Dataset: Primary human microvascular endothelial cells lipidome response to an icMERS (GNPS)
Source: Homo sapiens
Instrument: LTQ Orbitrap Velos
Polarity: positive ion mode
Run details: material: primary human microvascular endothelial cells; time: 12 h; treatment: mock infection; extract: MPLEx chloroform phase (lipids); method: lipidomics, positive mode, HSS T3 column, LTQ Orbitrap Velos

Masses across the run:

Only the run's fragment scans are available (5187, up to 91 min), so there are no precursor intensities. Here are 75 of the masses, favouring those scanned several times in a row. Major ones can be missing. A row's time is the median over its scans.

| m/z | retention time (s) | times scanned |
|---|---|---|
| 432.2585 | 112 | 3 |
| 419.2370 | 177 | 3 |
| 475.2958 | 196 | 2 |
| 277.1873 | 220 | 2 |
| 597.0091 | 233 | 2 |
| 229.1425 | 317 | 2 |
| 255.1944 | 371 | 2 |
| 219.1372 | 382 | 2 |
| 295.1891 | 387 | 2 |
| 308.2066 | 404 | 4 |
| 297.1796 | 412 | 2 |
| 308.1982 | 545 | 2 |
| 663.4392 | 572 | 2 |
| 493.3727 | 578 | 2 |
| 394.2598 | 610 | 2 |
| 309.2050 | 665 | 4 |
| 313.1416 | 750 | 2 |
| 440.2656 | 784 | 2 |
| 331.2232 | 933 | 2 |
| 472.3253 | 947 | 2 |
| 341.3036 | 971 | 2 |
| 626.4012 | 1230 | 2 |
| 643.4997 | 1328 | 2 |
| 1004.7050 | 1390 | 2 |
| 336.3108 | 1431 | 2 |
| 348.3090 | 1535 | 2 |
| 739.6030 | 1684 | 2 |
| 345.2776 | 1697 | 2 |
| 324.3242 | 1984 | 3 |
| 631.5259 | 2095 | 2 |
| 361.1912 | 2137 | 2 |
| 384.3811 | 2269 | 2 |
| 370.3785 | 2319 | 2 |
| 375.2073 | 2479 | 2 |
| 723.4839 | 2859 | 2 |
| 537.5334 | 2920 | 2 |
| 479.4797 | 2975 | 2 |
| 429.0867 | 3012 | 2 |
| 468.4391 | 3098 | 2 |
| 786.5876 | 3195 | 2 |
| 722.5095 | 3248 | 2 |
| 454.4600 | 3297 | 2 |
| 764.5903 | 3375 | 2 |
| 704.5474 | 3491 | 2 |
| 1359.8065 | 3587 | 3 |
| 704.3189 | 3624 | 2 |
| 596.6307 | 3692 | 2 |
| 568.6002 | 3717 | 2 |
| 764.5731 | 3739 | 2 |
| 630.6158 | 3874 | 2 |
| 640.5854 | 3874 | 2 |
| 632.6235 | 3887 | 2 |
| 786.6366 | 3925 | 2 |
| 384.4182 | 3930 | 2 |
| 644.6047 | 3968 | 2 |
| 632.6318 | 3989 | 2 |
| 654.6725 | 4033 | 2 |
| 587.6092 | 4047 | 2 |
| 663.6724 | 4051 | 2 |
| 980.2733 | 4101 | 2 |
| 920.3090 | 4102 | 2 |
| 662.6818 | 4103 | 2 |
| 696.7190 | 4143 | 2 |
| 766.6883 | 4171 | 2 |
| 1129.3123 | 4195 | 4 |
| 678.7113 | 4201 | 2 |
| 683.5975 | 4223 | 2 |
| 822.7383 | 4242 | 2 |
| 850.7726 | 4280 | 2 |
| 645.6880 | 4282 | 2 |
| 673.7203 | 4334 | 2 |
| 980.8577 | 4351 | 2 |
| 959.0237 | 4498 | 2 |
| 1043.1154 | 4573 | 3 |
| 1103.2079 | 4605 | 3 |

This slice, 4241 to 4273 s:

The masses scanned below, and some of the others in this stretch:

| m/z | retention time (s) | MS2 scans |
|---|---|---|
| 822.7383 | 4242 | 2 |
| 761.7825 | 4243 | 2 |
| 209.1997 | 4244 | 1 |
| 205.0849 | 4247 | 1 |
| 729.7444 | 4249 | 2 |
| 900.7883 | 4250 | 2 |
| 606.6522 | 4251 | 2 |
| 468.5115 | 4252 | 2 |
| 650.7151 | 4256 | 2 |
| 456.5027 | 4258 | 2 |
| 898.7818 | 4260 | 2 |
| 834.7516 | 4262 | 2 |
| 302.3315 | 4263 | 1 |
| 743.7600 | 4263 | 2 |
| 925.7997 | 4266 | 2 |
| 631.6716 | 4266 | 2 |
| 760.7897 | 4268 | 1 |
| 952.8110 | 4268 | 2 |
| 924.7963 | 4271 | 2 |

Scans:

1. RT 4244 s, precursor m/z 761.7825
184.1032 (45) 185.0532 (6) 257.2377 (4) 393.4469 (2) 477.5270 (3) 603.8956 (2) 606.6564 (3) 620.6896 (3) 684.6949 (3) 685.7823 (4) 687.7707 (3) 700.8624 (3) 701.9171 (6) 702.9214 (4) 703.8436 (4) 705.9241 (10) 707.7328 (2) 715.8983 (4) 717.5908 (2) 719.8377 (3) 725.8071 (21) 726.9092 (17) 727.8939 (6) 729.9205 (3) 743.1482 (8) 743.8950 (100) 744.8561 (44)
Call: Ion formula probably C50H101N2O2+. Another ion of the same compound would help confirm this.

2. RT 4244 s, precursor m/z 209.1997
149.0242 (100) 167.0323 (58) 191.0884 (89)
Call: Ion formula probably C13H25N2+. This scan alone may not settle the call. Some main peaks are unassigned, so the spectrum may be mixed.

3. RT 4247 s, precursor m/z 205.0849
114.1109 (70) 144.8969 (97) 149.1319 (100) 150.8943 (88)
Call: Ion formula probably C12H13O3+.

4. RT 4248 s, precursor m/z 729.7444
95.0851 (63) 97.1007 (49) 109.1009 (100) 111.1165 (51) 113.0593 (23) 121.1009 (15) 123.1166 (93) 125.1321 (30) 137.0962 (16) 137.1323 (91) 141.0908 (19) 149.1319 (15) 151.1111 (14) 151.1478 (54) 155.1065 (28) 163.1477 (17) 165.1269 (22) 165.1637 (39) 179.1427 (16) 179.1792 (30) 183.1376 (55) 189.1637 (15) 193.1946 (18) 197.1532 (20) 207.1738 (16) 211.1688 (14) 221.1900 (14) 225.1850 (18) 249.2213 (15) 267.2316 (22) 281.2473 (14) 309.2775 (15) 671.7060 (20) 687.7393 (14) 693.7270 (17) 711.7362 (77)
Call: Formula only (level 4): C50H96O2, [M+H]+.
Peaks: 95.0851 C7H11+; 97.1007 C7H13+; 109.1009 C8H13+; 111.1165 C8H15+; 113.0593 C6H9O2+; 121.1009 C9H13+; 123.1166 C9H15+; 125.1321 C9H17+; 137.0962 C9H13O+; 137.1323 C10H17+; 141.0908 C8H13O2+; 149.1319 C11H17+; 151.1111 C10H15O+; 151.1478 C11H19+; 155.1065 C9H15O2+; 163.1477 C12H19+; 165.1269 C11H17O+; 165.1637 C12H21+; 179.1427 C12H19O+; 179.1792 C13H23+; 183.1376 C11H19O2+; 189.1637 C14H21+; 193.1946 C14H25+; 197.1532 C12H21O2+; 207.1738 C14H23O+; 211.1688 C13H23O2+; 221.1900 C15H25O+; 225.1850 C14H25O2+; 249.2213 C17H29O+; 267.2316 C17H31O2+; 281.2473 C18H33O2+; 309.2775 C20H37O2+; 671.7060 C47H91O+ (loss of C3H6O); 693.7270 C50H93+ (loss of 2 H2O); 711.7362 C50H95O+ (loss of H2O)

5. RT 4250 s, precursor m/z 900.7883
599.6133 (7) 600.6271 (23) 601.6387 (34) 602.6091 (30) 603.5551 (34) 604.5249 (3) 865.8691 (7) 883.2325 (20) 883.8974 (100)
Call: Ion formula probably C57H104NO6+. What was isolated is the M+2 isotope of that ion.

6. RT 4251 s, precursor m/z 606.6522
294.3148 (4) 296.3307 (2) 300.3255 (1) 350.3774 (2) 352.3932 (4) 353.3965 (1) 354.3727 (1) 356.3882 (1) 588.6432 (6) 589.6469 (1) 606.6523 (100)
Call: Ion formula probably C41H84NO+.
Peaks: 294.3148 C20H40N+; 296.3307 C20H42N+; 300.3255 C19H42NO+; 350.3774 C24H48N+; 352.3932 C24H50N+; 354.3727 C23H48NO+; 356.3882 C23H50NO+; 588.6432 C41H82N+ (loss of H2O); 606.6523 precursor
Possible structures for C41H83NO [M+H]+ (probability): 0.19 CCCCCCCCC=CCCCCCCCC[N+](C)([O-])CCCCCCCCCCCCCCCCCCCCCC (in silico); 0.81 none of these

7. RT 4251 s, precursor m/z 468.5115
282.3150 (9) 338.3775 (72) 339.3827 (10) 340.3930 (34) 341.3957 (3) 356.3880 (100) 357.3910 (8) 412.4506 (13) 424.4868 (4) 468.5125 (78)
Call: Ion formula probably C31H66NO+.
Peaks: 282.3150 C19H40N+; 338.3775 C23H48N+; 340.3930 C23H50N+; 356.3880 C23H50NO+; 412.4506 C27H58NO+ (loss of C4H8); 424.4868 C29H62N+ (loss of C2H4O); 468.5125 precursor

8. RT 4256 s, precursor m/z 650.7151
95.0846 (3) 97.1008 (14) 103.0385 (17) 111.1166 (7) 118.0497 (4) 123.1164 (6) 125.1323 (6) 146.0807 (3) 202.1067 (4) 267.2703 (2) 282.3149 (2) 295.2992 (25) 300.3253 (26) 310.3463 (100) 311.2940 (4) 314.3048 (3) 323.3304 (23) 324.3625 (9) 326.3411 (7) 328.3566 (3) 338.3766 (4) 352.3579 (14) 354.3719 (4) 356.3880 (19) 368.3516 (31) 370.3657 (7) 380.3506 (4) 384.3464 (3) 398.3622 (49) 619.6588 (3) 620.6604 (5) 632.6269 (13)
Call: Ion formula probably C44H92NO+. This scan alone may not settle the call.
Peaks: 97.1008 C7H13+; 111.1166 C8H15+; 123.1164 C9H15+; 125.1323 C9H17+; 295.2992 C20H39O+; 300.3253 C19H42NO+; 310.3463 C21H44N+; 323.3304 C22H43O+; 324.3625 C22H46N+; 326.3411 C21H44NO+; 338.3766 C23H48N+; 354.3719 C23H48NO+; 356.3880 C23H50NO+

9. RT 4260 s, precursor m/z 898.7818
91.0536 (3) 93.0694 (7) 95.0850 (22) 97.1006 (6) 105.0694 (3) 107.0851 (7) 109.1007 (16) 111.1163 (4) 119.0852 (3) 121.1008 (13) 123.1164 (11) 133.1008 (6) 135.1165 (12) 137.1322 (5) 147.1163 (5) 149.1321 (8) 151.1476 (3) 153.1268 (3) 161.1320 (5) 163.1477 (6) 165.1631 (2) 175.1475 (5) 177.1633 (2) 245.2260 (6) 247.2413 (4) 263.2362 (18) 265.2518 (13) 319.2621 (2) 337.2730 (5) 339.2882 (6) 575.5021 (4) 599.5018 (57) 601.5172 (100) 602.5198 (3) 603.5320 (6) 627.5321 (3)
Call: Lipid: TG 54:5 (C57H100O6, [M+NH4]+). Sum composition; the individual chains are not resolved.
Peaks: 93.0694 C7H9+; 95.0850 C7H11+; 97.1006 C7H13+; 107.0851 C8H11+; 109.1007 C8H13+; 121.1008 C9H13+; 123.1164 C9H15+; 133.1008 C10H13+; 135.1165 C10H15+; 137.1322 C10H17+; 147.1163 C11H15+; 149.1321 C11H17+; 161.1320 C12H17+; 163.1477 C12H19+; 175.1475 C13H19+; 245.2260 C18H29+; 247.2413 C18H31+; 263.2362 C18H31O+; 265.2518 C18H33O+; 337.2730 C21H37O3+; 339.2882 C21H39O3+; 599.5018 C39H67O4+; 601.5172 C39H69O4+; 603.5320 C39H71O4+

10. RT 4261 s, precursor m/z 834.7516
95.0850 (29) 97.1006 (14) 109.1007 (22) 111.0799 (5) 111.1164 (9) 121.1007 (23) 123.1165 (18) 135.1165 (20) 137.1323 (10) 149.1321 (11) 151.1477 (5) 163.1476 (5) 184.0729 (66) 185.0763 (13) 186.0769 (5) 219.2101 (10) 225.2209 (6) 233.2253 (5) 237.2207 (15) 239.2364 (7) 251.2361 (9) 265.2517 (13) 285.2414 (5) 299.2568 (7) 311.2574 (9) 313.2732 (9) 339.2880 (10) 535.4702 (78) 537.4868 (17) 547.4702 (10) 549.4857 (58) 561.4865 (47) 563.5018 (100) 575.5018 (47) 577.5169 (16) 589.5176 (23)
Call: Lipid: TG 49:2 (C52H96O6, [M+NH4]+). Only the total of carbons and double bonds is known.
Peaks: 95.0850 C7H11+; 97.1006 C7H13+; 109.1007 C8H13+; 111.0799 C7H11O+; 111.1164 C8H15+; 121.1007 C9H13+; 123.1165 C9H15+; 135.1165 C10H15+; 137.1323 C10H17+; 149.1321 C11H17+; 151.1477 C11H19+; 163.1476 C12H19+; 219.2101 C16H27+; 225.2209 C15H29O+; 233.2253 C17H29+; 237.2207 C16H29O+; 239.2364 C16H31O+; 251.2361 C17H31O+; 265.2517 C18H33O+; 285.2414 C17H33O3+; 299.2568 C18H35O3+; 311.2574 C19H35O3+; 313.2732 C19H37O3+; 339.2880 C21H39O3+; 535.4702 C34H63O4+; 537.4868 C34H65O4+; 547.4702 C35H63O4+; 549.4857 C35H65O4+; 561.4865 C36H65O4+; 563.5018 C36H67O4+; 575.5018 C37H67O4+; 577.5169 C37H69O4+; 589.5176 C38H69O4+

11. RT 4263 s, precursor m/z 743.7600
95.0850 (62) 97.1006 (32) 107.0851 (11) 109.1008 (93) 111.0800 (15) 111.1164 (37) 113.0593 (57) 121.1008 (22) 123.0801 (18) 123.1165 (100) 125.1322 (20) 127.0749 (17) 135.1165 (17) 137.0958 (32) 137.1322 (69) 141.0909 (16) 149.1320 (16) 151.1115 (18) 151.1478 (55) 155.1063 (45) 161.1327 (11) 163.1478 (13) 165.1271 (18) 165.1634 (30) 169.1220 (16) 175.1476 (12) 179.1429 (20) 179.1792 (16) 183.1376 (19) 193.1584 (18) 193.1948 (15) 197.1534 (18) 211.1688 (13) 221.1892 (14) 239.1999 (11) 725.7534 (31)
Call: Best formula C51H98O2 as [M+H]+; not identified further.
Peaks: 95.0850 C7H11+; 97.1006 C7H13+; 107.0851 C8H11+; 109.1008 C8H13+; 111.0800 C7H11O+; 111.1164 C8H15+; 113.0593 C6H9O2+; 121.1008 C9H13+; 123.0801 C8H11O+; 123.1165 C9H15+; 125.1322 C9H17+; 127.0749 C7H11O2+; 135.1165 C10H15+; 137.0958 C9H13O+; 137.1322 C10H17+; 141.0909 C8H13O2+; 149.1320 C11H17+; 151.1115 C10H15O+; 151.1478 C11H19+; 155.1063 C9H15O2+; 161.1327 C12H17+; 163.1478 C12H19+; 165.1271 C11H17O+; 165.1634 C12H21+; 169.1220 C10H17O2+; 175.1476 C13H19+; 179.1429 C12H19O+; 179.1792 C13H23+; 183.1376 C11H19O2+; 193.1584 C13H21O+; 193.1948 C14H25+; 197.1534 C12H21O2+; 211.1688 C13H23O2+; 221.1892 C15H25O+; 239.1999 C15H27O2+; 725.7534 C51H97O+ (loss of H2O)

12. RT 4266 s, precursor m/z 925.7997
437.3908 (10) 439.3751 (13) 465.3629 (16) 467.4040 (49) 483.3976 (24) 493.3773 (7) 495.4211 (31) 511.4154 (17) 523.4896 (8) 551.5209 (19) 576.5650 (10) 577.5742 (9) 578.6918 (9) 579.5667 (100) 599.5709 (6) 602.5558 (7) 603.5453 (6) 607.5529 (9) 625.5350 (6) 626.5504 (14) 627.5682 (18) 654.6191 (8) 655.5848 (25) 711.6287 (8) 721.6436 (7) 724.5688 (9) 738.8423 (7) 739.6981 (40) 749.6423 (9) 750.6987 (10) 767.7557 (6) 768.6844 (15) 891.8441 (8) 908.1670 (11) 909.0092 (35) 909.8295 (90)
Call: Ion formula probably C59H106NO6+. What was isolated is the M+1 isotope of that ion.

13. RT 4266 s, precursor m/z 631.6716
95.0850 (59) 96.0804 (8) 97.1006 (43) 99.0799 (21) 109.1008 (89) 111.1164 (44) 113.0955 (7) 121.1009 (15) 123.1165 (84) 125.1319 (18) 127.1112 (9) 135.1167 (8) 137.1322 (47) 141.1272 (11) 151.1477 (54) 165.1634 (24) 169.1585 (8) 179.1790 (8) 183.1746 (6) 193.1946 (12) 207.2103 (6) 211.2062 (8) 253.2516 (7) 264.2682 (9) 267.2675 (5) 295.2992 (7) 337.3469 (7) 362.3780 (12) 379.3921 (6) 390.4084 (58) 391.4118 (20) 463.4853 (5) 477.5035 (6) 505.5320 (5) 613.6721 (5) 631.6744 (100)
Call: Ion formula probably C44H87O+.
Peaks: 95.0850 C7H11+; 97.1006 C7H13+; 99.0799 C6H11O+; 109.1008 C8H13+; 111.1164 C8H15+; 113.0955 C7H13O+; 121.1009 C9H13+; 123.1165 C9H15+; 125.1319 C9H17+; 127.1112 C8H15O+; 135.1167 C10H15+; 137.1322 C10H17+; 141.1272 C9H17O+; 151.1477 C11H19+; 165.1634 C12H21+; 169.1585 C11H21O+; 179.1790 C13H23+; 183.1746 C12H23O+; 193.1946 C14H25+; 207.2103 C15H27+; 253.2516 C17H33O+; 267.2675 C18H35O+; 295.2992 C20H39O+; 337.3469 C23H45O+; 379.3921 C26H51O+; 463.4853 C32H63O+; 477.5035 C33H65O+; 505.5320 C35H69O+; 631.6744 precursor

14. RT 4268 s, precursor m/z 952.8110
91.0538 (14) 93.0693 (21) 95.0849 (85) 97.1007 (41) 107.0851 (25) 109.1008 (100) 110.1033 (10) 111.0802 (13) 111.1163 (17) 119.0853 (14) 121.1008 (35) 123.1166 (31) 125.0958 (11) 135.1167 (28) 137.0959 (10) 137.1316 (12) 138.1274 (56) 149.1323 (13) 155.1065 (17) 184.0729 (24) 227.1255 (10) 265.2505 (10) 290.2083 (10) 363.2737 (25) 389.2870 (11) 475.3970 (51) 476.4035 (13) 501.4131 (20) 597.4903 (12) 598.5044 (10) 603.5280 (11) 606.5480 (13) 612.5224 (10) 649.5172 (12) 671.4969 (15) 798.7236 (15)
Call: Small ions: 155.1065 C9H15O2+, 149.1323 C11H17+, 138.1274 C9H16N+, 137.1316 C10H17+, 137.0959 C9H13O+, 135.1167 C10H15+, 125.0958 C8H13O+, 123.1166 C9H15+, 121.1008 C9H13+, 119.0853 C9H11+, 111.1163 C8H15+, 111.0802 C7H11O+, 109.1008 C8H13+, 107.0851 C8H11+, 97.1007 C7H13+, 95.0849 C7H11+, 93.0693 C7H9+, 91.0538 C7H7+. No formula scored well. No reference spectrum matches.

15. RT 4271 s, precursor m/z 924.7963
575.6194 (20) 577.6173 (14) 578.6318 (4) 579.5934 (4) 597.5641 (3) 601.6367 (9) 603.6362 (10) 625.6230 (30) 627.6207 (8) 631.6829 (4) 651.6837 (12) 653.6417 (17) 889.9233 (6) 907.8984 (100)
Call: Ion formula probably C59H106NO6+.

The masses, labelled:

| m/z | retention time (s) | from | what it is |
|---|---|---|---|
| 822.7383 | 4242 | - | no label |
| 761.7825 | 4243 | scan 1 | tentatively C50H101N2O2+ |
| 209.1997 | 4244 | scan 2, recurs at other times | tentatively C13H25N2+ (the spectrum may be mixed) (perhaps background, or a peak's tail) |
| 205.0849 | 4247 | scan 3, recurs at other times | tentatively C12H13O3+ (perhaps background, or a peak's tail) |
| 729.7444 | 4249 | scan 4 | probably C50H96O2 [M+H]+ |
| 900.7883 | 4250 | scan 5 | perhaps an isotope peak of C57H104NO6+ |
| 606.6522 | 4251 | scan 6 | tentatively C41H84NO+ |
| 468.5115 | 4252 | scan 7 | tentatively C31H66NO+ |
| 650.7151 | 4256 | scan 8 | tentatively C44H92NO+ |
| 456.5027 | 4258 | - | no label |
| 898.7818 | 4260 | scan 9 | TG 54:5, C57H100O6 [M+NH4]+ |
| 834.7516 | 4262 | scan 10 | TG 49:2, C52H96O6 [M+NH4]+ |
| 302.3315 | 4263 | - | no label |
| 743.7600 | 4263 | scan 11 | probably C51H98O2 [M+H]+ |
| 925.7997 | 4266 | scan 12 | perhaps an isotope peak of C59H106NO6+ |
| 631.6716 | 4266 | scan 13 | tentatively C44H87O+ |
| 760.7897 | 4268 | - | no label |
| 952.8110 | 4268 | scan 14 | no label |
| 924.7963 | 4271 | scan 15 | tentatively C59H106NO6+ |